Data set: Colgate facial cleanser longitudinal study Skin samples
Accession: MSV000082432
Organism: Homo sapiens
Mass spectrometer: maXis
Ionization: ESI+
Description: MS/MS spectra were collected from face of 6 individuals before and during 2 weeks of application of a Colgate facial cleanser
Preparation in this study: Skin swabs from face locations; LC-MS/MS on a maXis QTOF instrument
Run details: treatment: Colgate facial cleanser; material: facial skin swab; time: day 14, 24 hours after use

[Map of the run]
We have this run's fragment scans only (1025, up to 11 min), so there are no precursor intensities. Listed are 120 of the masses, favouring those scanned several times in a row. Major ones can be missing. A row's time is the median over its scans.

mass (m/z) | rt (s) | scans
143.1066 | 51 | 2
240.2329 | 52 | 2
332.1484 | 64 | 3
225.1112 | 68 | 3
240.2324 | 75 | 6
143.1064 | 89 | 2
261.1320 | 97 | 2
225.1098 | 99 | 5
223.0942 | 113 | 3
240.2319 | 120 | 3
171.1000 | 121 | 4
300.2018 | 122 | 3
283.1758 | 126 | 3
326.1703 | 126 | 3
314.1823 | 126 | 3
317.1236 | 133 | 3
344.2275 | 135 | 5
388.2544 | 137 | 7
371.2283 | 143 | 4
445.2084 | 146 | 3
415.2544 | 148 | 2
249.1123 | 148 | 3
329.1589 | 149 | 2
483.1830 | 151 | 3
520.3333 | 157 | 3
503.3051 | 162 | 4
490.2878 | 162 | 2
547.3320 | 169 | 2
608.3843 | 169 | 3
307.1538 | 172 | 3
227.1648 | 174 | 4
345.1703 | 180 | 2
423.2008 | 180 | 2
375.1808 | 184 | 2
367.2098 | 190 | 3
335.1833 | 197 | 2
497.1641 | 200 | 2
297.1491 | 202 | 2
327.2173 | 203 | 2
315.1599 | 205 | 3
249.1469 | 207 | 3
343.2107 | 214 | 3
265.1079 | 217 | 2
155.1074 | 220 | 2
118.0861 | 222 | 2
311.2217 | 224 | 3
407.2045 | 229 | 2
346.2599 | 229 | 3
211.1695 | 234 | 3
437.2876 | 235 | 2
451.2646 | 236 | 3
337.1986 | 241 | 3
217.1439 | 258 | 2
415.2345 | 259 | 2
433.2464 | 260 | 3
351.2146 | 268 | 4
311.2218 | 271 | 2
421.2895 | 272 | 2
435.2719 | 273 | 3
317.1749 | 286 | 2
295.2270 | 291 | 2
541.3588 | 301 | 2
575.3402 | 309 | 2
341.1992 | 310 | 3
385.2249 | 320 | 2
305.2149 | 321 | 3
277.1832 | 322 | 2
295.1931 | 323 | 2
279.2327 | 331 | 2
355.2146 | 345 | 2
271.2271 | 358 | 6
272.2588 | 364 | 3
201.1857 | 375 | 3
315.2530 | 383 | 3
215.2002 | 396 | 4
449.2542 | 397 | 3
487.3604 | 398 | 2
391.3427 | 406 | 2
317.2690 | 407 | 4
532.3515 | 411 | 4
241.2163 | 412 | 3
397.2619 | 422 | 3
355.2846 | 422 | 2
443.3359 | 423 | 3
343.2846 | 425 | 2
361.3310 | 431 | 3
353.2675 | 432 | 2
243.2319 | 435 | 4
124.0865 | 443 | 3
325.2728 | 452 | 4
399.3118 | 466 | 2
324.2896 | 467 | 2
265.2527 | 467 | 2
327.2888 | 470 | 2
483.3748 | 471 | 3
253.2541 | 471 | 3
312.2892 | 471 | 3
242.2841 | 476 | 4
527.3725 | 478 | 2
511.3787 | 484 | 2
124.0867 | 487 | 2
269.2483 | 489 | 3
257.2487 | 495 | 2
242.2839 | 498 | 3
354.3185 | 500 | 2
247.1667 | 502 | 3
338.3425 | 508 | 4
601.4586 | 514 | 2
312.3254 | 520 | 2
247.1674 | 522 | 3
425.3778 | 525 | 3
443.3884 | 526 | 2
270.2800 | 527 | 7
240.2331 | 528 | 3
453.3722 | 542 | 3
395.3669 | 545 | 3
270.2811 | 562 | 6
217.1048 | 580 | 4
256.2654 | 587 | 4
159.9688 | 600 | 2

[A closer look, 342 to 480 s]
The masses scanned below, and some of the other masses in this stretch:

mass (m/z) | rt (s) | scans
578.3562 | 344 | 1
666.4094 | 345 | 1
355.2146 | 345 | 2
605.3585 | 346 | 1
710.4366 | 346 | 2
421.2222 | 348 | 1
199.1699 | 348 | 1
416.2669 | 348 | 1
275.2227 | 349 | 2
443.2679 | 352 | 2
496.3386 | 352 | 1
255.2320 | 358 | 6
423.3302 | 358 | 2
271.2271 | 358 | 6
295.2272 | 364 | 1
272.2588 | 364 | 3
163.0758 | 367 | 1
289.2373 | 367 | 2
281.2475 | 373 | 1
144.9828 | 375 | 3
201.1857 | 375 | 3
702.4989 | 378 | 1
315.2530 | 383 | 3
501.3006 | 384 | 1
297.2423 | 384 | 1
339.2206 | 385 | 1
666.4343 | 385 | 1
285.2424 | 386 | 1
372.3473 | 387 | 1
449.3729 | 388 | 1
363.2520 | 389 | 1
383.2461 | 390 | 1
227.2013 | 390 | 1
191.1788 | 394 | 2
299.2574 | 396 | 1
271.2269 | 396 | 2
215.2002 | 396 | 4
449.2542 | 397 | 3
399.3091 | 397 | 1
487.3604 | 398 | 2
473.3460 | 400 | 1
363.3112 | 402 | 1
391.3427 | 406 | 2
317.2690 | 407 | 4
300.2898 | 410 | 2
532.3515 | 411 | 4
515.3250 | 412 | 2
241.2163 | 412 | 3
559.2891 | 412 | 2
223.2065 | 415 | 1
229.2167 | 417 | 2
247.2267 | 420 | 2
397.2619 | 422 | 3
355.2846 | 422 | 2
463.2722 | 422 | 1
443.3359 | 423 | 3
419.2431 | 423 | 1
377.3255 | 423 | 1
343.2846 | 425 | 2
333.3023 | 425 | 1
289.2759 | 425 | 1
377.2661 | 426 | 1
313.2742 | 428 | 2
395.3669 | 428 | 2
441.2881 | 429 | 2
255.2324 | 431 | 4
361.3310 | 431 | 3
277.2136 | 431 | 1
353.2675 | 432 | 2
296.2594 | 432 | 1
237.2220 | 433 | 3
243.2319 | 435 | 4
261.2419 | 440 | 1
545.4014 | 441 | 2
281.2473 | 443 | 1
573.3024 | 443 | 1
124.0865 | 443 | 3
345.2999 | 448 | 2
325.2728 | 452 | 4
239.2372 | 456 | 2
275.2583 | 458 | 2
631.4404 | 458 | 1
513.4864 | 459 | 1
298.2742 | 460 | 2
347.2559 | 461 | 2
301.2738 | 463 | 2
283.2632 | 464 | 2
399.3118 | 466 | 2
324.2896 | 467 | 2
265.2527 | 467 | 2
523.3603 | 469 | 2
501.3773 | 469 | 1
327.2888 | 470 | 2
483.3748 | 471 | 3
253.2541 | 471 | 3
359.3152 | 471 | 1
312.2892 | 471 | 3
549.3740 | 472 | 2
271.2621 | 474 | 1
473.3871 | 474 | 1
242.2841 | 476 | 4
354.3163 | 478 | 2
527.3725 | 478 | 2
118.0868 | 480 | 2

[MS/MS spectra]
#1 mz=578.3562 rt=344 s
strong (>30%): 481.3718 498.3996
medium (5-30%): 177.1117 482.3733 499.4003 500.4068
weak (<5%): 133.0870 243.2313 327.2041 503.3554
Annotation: Best ion formula, uncertain: C25H56NO11S+.

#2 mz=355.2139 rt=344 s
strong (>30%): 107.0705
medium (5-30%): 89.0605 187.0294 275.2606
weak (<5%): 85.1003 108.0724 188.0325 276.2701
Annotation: Best ion formula, uncertain: C16H35O6S+. Another ion of the same compound would help confirm this.
Annotated peaks:
107.0705 C4H11O3+
89.0605 C4H9O2+
85.1003 C6H13+

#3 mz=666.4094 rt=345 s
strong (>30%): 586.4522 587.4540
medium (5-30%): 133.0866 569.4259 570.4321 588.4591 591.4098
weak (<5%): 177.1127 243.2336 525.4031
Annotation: Ion C29H64NO13S+, likely [M+NH4]+ of C29H60O13S; structure open.

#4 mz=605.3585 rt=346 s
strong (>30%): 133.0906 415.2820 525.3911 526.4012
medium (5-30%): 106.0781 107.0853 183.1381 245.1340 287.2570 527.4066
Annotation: Composition C27H57O12S+; not identified further. This scan alone may not settle the call. Some main peaks are unassigned, so the spectrum may be mixed.

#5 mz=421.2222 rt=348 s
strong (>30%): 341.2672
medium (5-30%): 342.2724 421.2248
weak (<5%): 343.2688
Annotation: [M+Na]+ of C18H38O7S; probably 2-[2-(2-dodecoxyethoxy)ethoxy]ethyl hydrogen sulfate, CCCCCCCCCCCCOCCOCCOCCOS(=O)(=O)O or a near isomer.
Annotated peaks:
421.2248 C18H38NaO7S+ precursor
341.2672 C18H38NaO4+ (loss of SO3)

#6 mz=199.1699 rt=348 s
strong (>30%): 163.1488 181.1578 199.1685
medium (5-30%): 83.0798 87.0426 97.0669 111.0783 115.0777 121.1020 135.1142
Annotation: Tentatively gamma-Dodecalactone, CCCCCCCCC1CCC(=O)O1 or a related isomer (C12H22O2, [M+H]+). Likely class: Lactones.
Annotated peaks:
199.1685 C12H23O2+ precursor
181.1578 C12H21O+ (loss of H2O)
163.1488 C12H19+ (loss of 2 H2O)
121.1020 C9H13+

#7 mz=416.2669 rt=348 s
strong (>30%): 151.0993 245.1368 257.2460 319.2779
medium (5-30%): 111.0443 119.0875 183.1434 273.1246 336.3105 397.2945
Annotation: Elutes with scan 5, and together they fit one molecule, C18H38O7S, as [M+Na]+ there and [M+NH4]+ here. That would make the ion C18H42NO7S+.

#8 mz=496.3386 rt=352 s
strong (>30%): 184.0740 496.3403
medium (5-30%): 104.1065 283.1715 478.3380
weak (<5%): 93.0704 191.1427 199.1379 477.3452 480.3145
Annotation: LPC 16:0, C24H50NO7P, [M+H]+; lysophosphatidylcholine by its class-specific fragments.
Annotated peaks:
496.3403 C24H51NO7P+ precursor
191.1427 C13H19O+
104.1065 C5H14NO+
93.0704 C7H9+

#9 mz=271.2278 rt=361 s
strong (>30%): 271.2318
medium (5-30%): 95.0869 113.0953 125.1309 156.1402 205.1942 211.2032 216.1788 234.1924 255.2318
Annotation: Not annotated.

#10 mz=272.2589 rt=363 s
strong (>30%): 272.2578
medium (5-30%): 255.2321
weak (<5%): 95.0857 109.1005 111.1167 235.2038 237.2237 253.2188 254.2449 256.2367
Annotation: Composition C16H34NO2+; not identified further. This scan alone may not settle the call.
Annotated peaks:
272.2578 C16H34NO2+ precursor
255.2321 C16H31O2+ (loss of NH3)
111.1167 C8H15+
109.1005 C8H13+
95.0857 C7H11+

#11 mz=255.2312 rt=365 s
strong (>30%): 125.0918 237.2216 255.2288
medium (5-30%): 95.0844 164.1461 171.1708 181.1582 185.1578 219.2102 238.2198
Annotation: Losses from the precursor: H2O to 237.2216, 2 H2O to 219.2102.

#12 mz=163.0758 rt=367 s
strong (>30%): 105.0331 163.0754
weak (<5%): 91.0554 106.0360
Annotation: Composition C10H11O2+; not identified further.
Annotated peaks:
163.0754 C10H11O2+ precursor
105.0331 C7H5O+ (loss of C3H6O)
91.0554 C7H7+ (loss of C3H4O2)
Chance of each structure:
Allyl benzoate, C=CCOC(=O)c1ccccc1 as [M+H]+: 0.38
Benzoylacetone, CC(=O)CC(=O)c1ccccc1 as [M+H]+: 0.11
3-hydroxypropyl benzoate, O=C(OCCCO)c1ccccc1 as [M+H-H2O]+: 0.06
none of these: 0.45

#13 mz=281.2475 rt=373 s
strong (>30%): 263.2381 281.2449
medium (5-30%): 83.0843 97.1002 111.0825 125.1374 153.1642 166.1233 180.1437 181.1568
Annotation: Composition C18H33O2+; not identified further.
Annotated peaks:
281.2449 C18H33O2+ precursor
263.2381 C18H31O+ (loss of H2O)
153.1642 C11H21+
97.1002 C7H13+
83.0843 C6H11+

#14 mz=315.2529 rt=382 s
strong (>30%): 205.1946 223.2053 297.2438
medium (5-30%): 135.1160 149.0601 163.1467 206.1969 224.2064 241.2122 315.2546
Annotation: Ion C18H35O4+, likely [M+H]+ of C18H34O4; structure open.
Annotated peaks:
315.2546 C18H35O4+ precursor
297.2438 C18H33O3+ (loss of H2O)
223.2053 C15H27O+ (loss of C3H8O3)
205.1946 C15H25+
163.1467 C12H19+
135.1160 C10H15+

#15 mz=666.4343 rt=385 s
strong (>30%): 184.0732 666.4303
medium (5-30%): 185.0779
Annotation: A weak lead: PC 25:1;O2, C33H64NO10P, [M+H]+.
Annotated peaks:
666.4303 C33H65NO10P+ precursor
184.0732 C5H15NO4P+

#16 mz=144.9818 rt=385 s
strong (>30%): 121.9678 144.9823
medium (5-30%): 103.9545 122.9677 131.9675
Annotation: Likely inorganic or metal-containing ion.

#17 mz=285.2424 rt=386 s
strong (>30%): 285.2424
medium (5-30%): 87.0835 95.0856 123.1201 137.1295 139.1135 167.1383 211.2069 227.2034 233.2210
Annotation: Best ion formula, uncertain: C17H33O3+.

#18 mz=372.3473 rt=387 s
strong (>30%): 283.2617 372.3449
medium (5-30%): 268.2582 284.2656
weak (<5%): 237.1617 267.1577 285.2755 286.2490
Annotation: Tentatively 2-hexadecanoyloxyethyl-(2-hydroxyethyl)-dimethylazanium, CCCCCCCCCCCCCCCC(=O)OCC[N+](C)(C)CCO or a related isomer (C22H46NO3, [M]+).
Annotated peaks:
372.3449 C22H46NO3+ precursor
283.2617 C18H35O2+ (loss of C4H11NO)

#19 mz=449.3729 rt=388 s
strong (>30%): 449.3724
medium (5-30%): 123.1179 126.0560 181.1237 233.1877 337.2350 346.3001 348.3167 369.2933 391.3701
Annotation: Best ion formula, uncertain: C25H50N2NaO3+. Another ion of the same compound would help confirm this.

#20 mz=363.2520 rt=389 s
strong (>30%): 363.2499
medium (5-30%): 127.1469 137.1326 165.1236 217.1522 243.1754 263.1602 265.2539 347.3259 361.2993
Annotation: Best ion formula, uncertain: C22H35O4+.

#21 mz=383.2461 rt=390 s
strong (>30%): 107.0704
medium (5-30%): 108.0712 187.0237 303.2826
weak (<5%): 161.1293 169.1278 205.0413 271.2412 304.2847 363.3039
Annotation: [M+H]+ of C18H38O6S; probably 2-(2-tetradecoxyethoxy)ethyl hydrogen sulfate, CCCCCCCCCCCCCCOCCOCCOS(=O)(=O)O or a near isomer. Likely class: Organic sulfuric acids and derivatives. This scan alone may not settle the call.
Annotated peaks:
107.0704 C4H11O3+

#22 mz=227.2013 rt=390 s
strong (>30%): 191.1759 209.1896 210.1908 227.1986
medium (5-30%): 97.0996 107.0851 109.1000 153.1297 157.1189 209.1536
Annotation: Composition C14H27O2+; not identified further. This scan alone may not settle the call. Some main peaks are unassigned, so the spectrum may be mixed.

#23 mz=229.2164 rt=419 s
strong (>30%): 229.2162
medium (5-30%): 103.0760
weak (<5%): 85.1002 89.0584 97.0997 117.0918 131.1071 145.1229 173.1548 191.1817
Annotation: Composition C14H29O2+; not identified further. Possibly formed in the source.
Annotated peaks:
229.2162 C14H29O2+ precursor
173.1548 C10H21O2+ (loss of C4H8)
145.1229 C8H17O2+ (loss of C6H12)
131.1071 C7H15O2+ (loss of C7H14)
117.0918 C6H13O2+
103.0760 C5H11O2+
97.0997 C7H13+
85.1002 C6H13+

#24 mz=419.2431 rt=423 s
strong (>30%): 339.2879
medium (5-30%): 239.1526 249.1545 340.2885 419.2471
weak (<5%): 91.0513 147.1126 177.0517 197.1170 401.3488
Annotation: Ion C19H40NaO6S+, likely [M+Na]+ of C19H40O6S; structure open. Likely class: Organic sulfuric acids and derivatives.
Annotated peaks:
419.2471 C19H40NaO6S+ precursor
339.2879 C19H40NaO3+ (loss of SO3)
Chance of each structure for C19H40O6S [M+Na]+:
2-(2-pentadecoxyethoxy)ethyl hydrogen sulfate, CCCCCCCCCCCCCCCOCCOCCOS(=O)(=O)O: 0.19
1,3-bis(2-ethylhexoxy)propan-2-yl hydrogen sulfate, CCCCC(CC)COCC(COCC(CC)CCCC)OS(=O)(=O)O: 0.07
[(2R)-3-hexadecoxy-2-hydroxypropyl] hydrogen sulfate, CCCCCCCCCCCCCCCCOCC(O)COS(=O)(=O)O: 0.06
1,3-bis(6-methylheptoxy)propan-2-yl hydrogen sulfate, CC(C)CCCCCOCC(COCCCCCC(C)C)OS(=O)(=O)O: 0.05
none of these: 0.63

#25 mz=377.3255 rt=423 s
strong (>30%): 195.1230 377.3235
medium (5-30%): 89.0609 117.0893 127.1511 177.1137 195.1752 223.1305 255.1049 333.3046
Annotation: Ion C21H45O5+, likely [M+H]+ of C21H44O5; structure open.
Annotated peaks:
377.3235 C21H45O5+ precursor
195.1752 C13H23O+
195.1230 C8H19O5+
Chance of each structure for C21H44O5 [M+H]+:
2-[2-[2-(2-tridecoxyethoxy)ethoxy]ethoxy]ethanol, CCCCCCCCCCCCCOCCOCCOCCOCCO: 0.38
1-[2-[2-[2-(2-pentoxyethoxy)ethoxy]ethoxy]ethoxy]octane, CCCCCCCCOCCOCCOCCOCCOCCCCC: 0.08
1-[2-[2-[2-(2-hexoxyethoxy)ethoxy]ethoxy]ethoxy]heptane, CCCCCCCOCCOCCOCCOCCOCCCCCC: 0.05
2-[2-[2-(2-tridecan-7-yloxyethoxy)ethoxy]ethoxy]ethanol, CCCCCCC(CCCCCC)OCCOCCOCCOCCO: 0.05
2-[2-[2-(2-tridecan-6-yloxyethoxy)ethoxy]ethoxy]ethanol, CCCCCCCC(CCCCC)OCCOCCOCCOCCO: 0.05
none of these: 0.39

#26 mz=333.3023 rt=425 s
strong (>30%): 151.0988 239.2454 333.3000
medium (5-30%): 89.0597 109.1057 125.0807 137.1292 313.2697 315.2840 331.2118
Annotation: Composition C19H41O4+; not identified further. This scan alone may not settle the call. Some main peaks are unassigned, so the spectrum may be mixed.

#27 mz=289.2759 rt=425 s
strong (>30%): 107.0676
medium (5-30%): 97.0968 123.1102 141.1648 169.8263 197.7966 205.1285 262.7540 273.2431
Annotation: Composition C17H37O3+; not identified further. This scan alone may not settle the call. Some main peaks are unassigned, so the spectrum may be mixed.

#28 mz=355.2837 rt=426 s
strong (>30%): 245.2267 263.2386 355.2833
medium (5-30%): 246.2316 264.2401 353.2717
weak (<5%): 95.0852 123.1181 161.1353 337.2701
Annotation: Composition C21H39O4+; not identified further.
Annotated peaks:
355.2833 C21H39O4+ precursor
263.2386 C18H31O+ (loss of C3H8O3)
245.2267 C18H29+
95.0852 C7H11+

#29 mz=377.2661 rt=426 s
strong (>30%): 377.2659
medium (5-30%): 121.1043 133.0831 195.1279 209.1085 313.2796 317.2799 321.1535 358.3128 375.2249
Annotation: Composition C21H38NaO4+; not identified further. Another ion of the same compound would help confirm this.

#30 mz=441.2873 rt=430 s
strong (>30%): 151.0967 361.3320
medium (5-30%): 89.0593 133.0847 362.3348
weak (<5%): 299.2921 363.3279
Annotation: Tentatively 2-[2-(2-pentadecoxyethoxy)ethoxy]ethyl hydrogen sulfate, CCCCCCCCCCCCCCCOCCOCCOCCOS(=O)(=O)O or a related isomer (C21H44O7S, [M+H]+). Likely class: Organic sulfuric acids and derivatives.
Annotated peaks:
361.3320 C21H45O4+ (loss of SO3)
151.0967 C6H15O4+
133.0847 C6H13O3+
89.0593 C4H9O2+

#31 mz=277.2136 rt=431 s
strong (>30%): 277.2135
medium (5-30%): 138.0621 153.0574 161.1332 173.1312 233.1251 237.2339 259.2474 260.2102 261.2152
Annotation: Best ion formula, uncertain: C18H29O2+. This scan alone may not settle the call.

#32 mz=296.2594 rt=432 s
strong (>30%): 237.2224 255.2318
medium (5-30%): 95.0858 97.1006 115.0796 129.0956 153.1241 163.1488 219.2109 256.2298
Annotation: Best ion formula, uncertain: C18H34NO2+. Another ion of the same compound would help confirm this.
Annotated peaks:
255.2318 C16H31O2+ (loss of C2H3N)
237.2224 C16H29O+ (loss of C2H5NO)
219.2109 C16H27+ (loss of C2H7NO2)
163.1488 C12H19+
97.1006 C7H13+
95.0858 C7H11+

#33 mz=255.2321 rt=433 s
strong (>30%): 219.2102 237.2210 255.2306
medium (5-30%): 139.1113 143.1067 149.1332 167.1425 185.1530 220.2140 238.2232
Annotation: Ion C16H31O2+, likely [M+H]+ of C16H30O2; structure open.
Annotated peaks:
255.2306 C16H31O2+ precursor
237.2210 C16H29O+ (loss of H2O)
219.2102 C16H27+ (loss of 2 H2O)
185.1530 C11H21O2+ (loss of C5H10)
167.1425 C11H19O+ (loss of C5H12O)
143.1067 C8H15O2+
139.1113 C9H15O+

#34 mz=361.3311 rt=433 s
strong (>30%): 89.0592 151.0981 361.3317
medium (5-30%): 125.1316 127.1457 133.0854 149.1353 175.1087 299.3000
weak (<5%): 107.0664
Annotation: Composition C21H45O4+; not identified further. This scan alone may not settle the call.

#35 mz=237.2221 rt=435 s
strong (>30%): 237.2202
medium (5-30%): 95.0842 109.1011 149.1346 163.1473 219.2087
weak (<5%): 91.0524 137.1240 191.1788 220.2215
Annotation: Composition C16H29O+; not identified further.
Annotated peaks:
237.2202 C16H29O+ precursor
219.2087 C16H27+ (loss of H2O)
191.1788 C14H23+ (loss of C2H6O)
163.1473 C12H19+ (loss of C4H10O)
109.1011 C8H13+
95.0842 C7H11+

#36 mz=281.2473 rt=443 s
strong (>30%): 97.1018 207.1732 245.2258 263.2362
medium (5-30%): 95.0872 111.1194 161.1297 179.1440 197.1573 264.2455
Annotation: Composition C18H33O2+; not identified further.
Annotated peaks:
263.2362 C18H31O+ (loss of H2O)
245.2258 C18H29+ (loss of 2 H2O)
207.1732 C14H23O+ (loss of C4H10O)
179.1440 C12H19O+
97.1018 C7H13+

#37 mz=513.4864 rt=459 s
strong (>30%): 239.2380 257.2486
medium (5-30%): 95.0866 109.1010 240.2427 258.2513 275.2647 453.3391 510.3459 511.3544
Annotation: Composition C32H65O4+; not identified further.
Annotated peaks:
257.2486 C16H33O2+
239.2380 C16H31O+
109.1010 C8H13+
95.0866 C7H11+

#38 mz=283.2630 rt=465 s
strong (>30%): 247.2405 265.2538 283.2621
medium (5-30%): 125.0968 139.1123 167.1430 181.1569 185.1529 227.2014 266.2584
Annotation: Composition C18H35O2+; not identified further.
Annotated peaks:
283.2621 C18H35O2+ precursor
265.2538 C18H33O+ (loss of H2O)
247.2405 C18H31+ (loss of 2 H2O)
227.2014 C14H27O2+ (loss of C4H8)
185.1529 C11H21O2+ (loss of C7H14)
181.1569 C12H21O+
167.1430 C11H19O+
139.1123 C9H15O+
125.0968 C8H13O+

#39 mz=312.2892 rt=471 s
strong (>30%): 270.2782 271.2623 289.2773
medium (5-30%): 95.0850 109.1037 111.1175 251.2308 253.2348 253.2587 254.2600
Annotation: Composition C19H38NO2+; not identified further.
Annotated peaks:
271.2623 C17H35O2+ (loss of C2H3N)
270.2782 C17H36NO+ (loss of C2H2O)
111.1175 C8H15+
95.0850 C7H11+

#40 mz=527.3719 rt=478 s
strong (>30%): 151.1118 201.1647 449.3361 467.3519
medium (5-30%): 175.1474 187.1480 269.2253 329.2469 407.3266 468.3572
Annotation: Composition C33H51O5+; not identified further.
Annotated peaks:
467.3519 C31H47O3+ (loss of C2H4O2)
329.2469 C22H33O2+
269.2253 C20H29+
201.1647 C15H21+
187.1480 C14H19+
175.1474 C13H19+
151.1118 C10H15O+
Chance of each structure for C33H50O5 [M+H]+:
COC(=O)C12CCC3(C)C(=CCC4C5(C)CCC(=O)C(C)(C)C5CCC43C)C1CC(C)(C)C(OC(C)=O)C2: 0.06
COC(=O)C12CCC(C)=C(C=CC34OC3(C)CCC3C(C)(C)C(OC(C)=O)CCC34C)C1CC(C)(C)CC2: 0.05
none of these: 0.89

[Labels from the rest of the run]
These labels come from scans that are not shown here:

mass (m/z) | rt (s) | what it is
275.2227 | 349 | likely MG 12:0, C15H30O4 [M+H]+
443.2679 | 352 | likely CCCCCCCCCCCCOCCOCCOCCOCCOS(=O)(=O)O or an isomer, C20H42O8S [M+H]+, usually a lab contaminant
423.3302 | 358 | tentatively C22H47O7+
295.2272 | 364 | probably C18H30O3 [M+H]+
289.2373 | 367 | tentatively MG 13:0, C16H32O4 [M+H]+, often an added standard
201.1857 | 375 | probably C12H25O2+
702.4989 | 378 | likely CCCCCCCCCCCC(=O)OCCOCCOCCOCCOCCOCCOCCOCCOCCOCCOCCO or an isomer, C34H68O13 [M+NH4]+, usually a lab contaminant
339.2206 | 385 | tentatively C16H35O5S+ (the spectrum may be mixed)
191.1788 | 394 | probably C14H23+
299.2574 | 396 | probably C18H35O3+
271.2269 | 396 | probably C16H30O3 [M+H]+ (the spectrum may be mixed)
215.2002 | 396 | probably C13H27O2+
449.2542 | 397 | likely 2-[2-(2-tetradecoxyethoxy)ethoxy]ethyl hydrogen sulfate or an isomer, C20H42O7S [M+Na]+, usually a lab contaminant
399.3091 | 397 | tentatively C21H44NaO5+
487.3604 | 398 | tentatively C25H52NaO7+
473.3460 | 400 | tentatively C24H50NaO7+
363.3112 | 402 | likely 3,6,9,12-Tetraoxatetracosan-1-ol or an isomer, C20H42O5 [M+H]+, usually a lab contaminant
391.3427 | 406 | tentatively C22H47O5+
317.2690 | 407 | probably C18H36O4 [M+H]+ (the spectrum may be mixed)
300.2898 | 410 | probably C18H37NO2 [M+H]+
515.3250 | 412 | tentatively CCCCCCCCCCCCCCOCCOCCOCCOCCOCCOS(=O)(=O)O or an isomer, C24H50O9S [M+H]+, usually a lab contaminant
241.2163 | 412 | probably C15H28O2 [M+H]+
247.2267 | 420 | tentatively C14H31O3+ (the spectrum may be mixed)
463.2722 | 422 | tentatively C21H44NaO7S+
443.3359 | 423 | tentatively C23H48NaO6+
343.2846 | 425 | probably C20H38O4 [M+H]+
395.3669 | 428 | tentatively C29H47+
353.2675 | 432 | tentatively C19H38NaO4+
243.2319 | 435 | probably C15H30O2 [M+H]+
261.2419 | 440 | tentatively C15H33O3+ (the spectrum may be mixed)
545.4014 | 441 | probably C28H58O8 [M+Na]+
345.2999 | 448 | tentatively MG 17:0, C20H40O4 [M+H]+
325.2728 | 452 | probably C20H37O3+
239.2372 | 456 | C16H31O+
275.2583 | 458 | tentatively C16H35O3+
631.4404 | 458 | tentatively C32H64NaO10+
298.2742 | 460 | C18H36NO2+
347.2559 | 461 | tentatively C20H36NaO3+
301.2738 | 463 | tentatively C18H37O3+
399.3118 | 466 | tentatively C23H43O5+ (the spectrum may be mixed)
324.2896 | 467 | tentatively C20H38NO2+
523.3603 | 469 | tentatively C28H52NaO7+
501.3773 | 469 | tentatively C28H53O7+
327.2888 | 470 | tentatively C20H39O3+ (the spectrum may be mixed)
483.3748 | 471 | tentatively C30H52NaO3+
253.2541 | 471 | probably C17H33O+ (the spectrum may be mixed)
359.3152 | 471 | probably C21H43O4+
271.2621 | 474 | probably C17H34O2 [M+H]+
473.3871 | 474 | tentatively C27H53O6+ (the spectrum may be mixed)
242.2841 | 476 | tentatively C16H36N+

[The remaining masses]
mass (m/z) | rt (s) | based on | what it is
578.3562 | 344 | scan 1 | tentatively C25H56NO11S+
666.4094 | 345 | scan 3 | probably C29H60O13S [M+NH4]+
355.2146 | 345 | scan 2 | tentatively C16H35O6S+
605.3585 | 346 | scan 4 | probably C27H57O12S+ (the spectrum may be mixed)
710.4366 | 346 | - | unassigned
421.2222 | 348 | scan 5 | likely 2-[2-(2-dodecoxyethoxy)ethoxy]ethyl hydrogen sulfate or an isomer, C18H38O7S [M+Na]+, usually a lab contaminant
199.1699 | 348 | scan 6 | tentatively gamma-Dodecalactone or an isomer, C12H22O2 [M+H]+
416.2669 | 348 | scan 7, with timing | probably [M+NH4]+ of the molecule that gives 421.2222 (C18H38O7S), usually a lab contaminant
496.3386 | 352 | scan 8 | LPC 16:0, C24H50NO7P [M+H]+
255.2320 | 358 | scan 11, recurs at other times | unassigned (perhaps background, or a peak's tail)
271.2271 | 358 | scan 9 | unassigned
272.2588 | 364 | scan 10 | probably C16H34NO2+
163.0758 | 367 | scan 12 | C10H11O2+
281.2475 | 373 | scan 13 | C18H33O2+
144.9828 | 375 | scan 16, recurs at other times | probably an inorganic or metal-containing ion (perhaps background, or a peak's tail)
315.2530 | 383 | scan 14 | probably C18H34O4 [M+H]+
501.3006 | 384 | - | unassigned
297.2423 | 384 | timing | probably [M+H-H2O]+ of the molecule that gives 315.2530 (C18H34O4)
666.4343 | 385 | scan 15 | tentatively PC 25:1;O2, C33H64NO10P [M+H]+
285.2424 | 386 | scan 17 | tentatively C17H33O3+
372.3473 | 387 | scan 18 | tentatively 2-hexadecanoyloxyethyl-(2-hydroxyethyl)-dimethylazanium or an isomer, C22H46NO3 [M]+
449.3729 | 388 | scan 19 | tentatively C25H50N2NaO3+
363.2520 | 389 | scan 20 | tentatively C22H35O4+
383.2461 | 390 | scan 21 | likely 2-(2-tetradecoxyethoxy)ethyl hydrogen sulfate or an isomer, C18H38O6S [M+H]+, usually a lab contaminant
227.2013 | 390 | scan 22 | probably C14H27O2+ (the spectrum may be mixed)
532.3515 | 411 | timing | probably [M+NH4]+ of the molecule that gives 515.3250 (tentatively CCCCCCCCCCCCCCOCCOCCOCCOCCOCCOS(=O)(=O)O or an isomer), usually a lab contaminant
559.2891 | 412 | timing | probably [M+2Na-H]+ of the molecule that gives 515.3250 (tentatively CCCCCCCCCCCCCCOCCOCCOCCOCCOCCOS(=O)(=O)O or an isomer), usually a lab contaminant
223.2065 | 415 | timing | probably [M+H-H2O]+ of the molecule that gives 241.2163 (C15H28O2)
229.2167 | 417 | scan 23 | C14H29O2+
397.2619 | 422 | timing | probably [M+H]+ of the molecule that gives 419.2431 (C19H40O6S)
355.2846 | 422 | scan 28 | C21H39O4+
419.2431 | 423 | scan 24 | probably C19H40O6S [M+Na]+
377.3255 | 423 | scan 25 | probably C21H44O5 [M+H]+
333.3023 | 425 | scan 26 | probably C19H41O4+ (the spectrum may be mixed)
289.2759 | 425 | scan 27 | probably C17H37O3+ (the spectrum may be mixed)
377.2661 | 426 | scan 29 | probably C21H38NaO4+
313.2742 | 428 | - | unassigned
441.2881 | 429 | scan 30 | tentatively 2-[2-(2-pentadecoxyethoxy)ethoxy]ethyl hydrogen sulfate or an isomer, C21H44O7S [M+H]+, usually a lab contaminant
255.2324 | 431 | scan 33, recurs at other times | probably C16H30O2 [M+H]+ (perhaps background, or a peak's tail)
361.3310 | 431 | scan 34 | probably C21H45O4+
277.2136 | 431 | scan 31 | tentatively C18H29O2+
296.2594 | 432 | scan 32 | tentatively C18H34NO2+
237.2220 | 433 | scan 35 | C16H29O+
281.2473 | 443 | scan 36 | C18H33O2+
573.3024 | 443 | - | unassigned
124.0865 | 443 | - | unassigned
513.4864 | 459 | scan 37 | C32H65O4+
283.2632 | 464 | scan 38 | C18H35O2+
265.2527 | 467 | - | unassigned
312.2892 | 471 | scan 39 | C19H38NO2+
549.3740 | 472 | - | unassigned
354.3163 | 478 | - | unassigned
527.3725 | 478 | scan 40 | C33H51O5+
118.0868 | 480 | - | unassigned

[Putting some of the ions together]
- At 348 s, 2 masses probably come from one molecule, likely 2-[2-(2-dodecoxyethoxy)ethoxy]ethyl hydrogen sulfate or an isomer (C18H38O7S), usually a lab contaminant: 421.2222 [M+Na]+ and 416.2669 [M+NH4]+.
- At 383 s, 2 masses probably come from one molecule, C18H34O4: 315.2530 [M+H]+ and 297.2423 [M+H-H2O]+.
- At 412 s, 3 masses probably come from one molecule, tentatively CCCCCCCCCCCCCCOCCOCCOCCOCCOCCOS(=O)(=O)O or an isomer (C24H50O9S), usually a lab contaminant: 515.3250 [M+H]+, 532.3515 [M+NH4]+ and 559.2891 [M+2Na-H]+.
- At 412 s, 2 masses probably come from one molecule, C15H28O2: 241.2163 [M+H]+ and 223.2065 [M+H-H2O]+.
- At 423 s, 2 masses probably come from one molecule, C19H40O6S: 419.2431 [M+Na]+ and 397.2619 [M+H]+.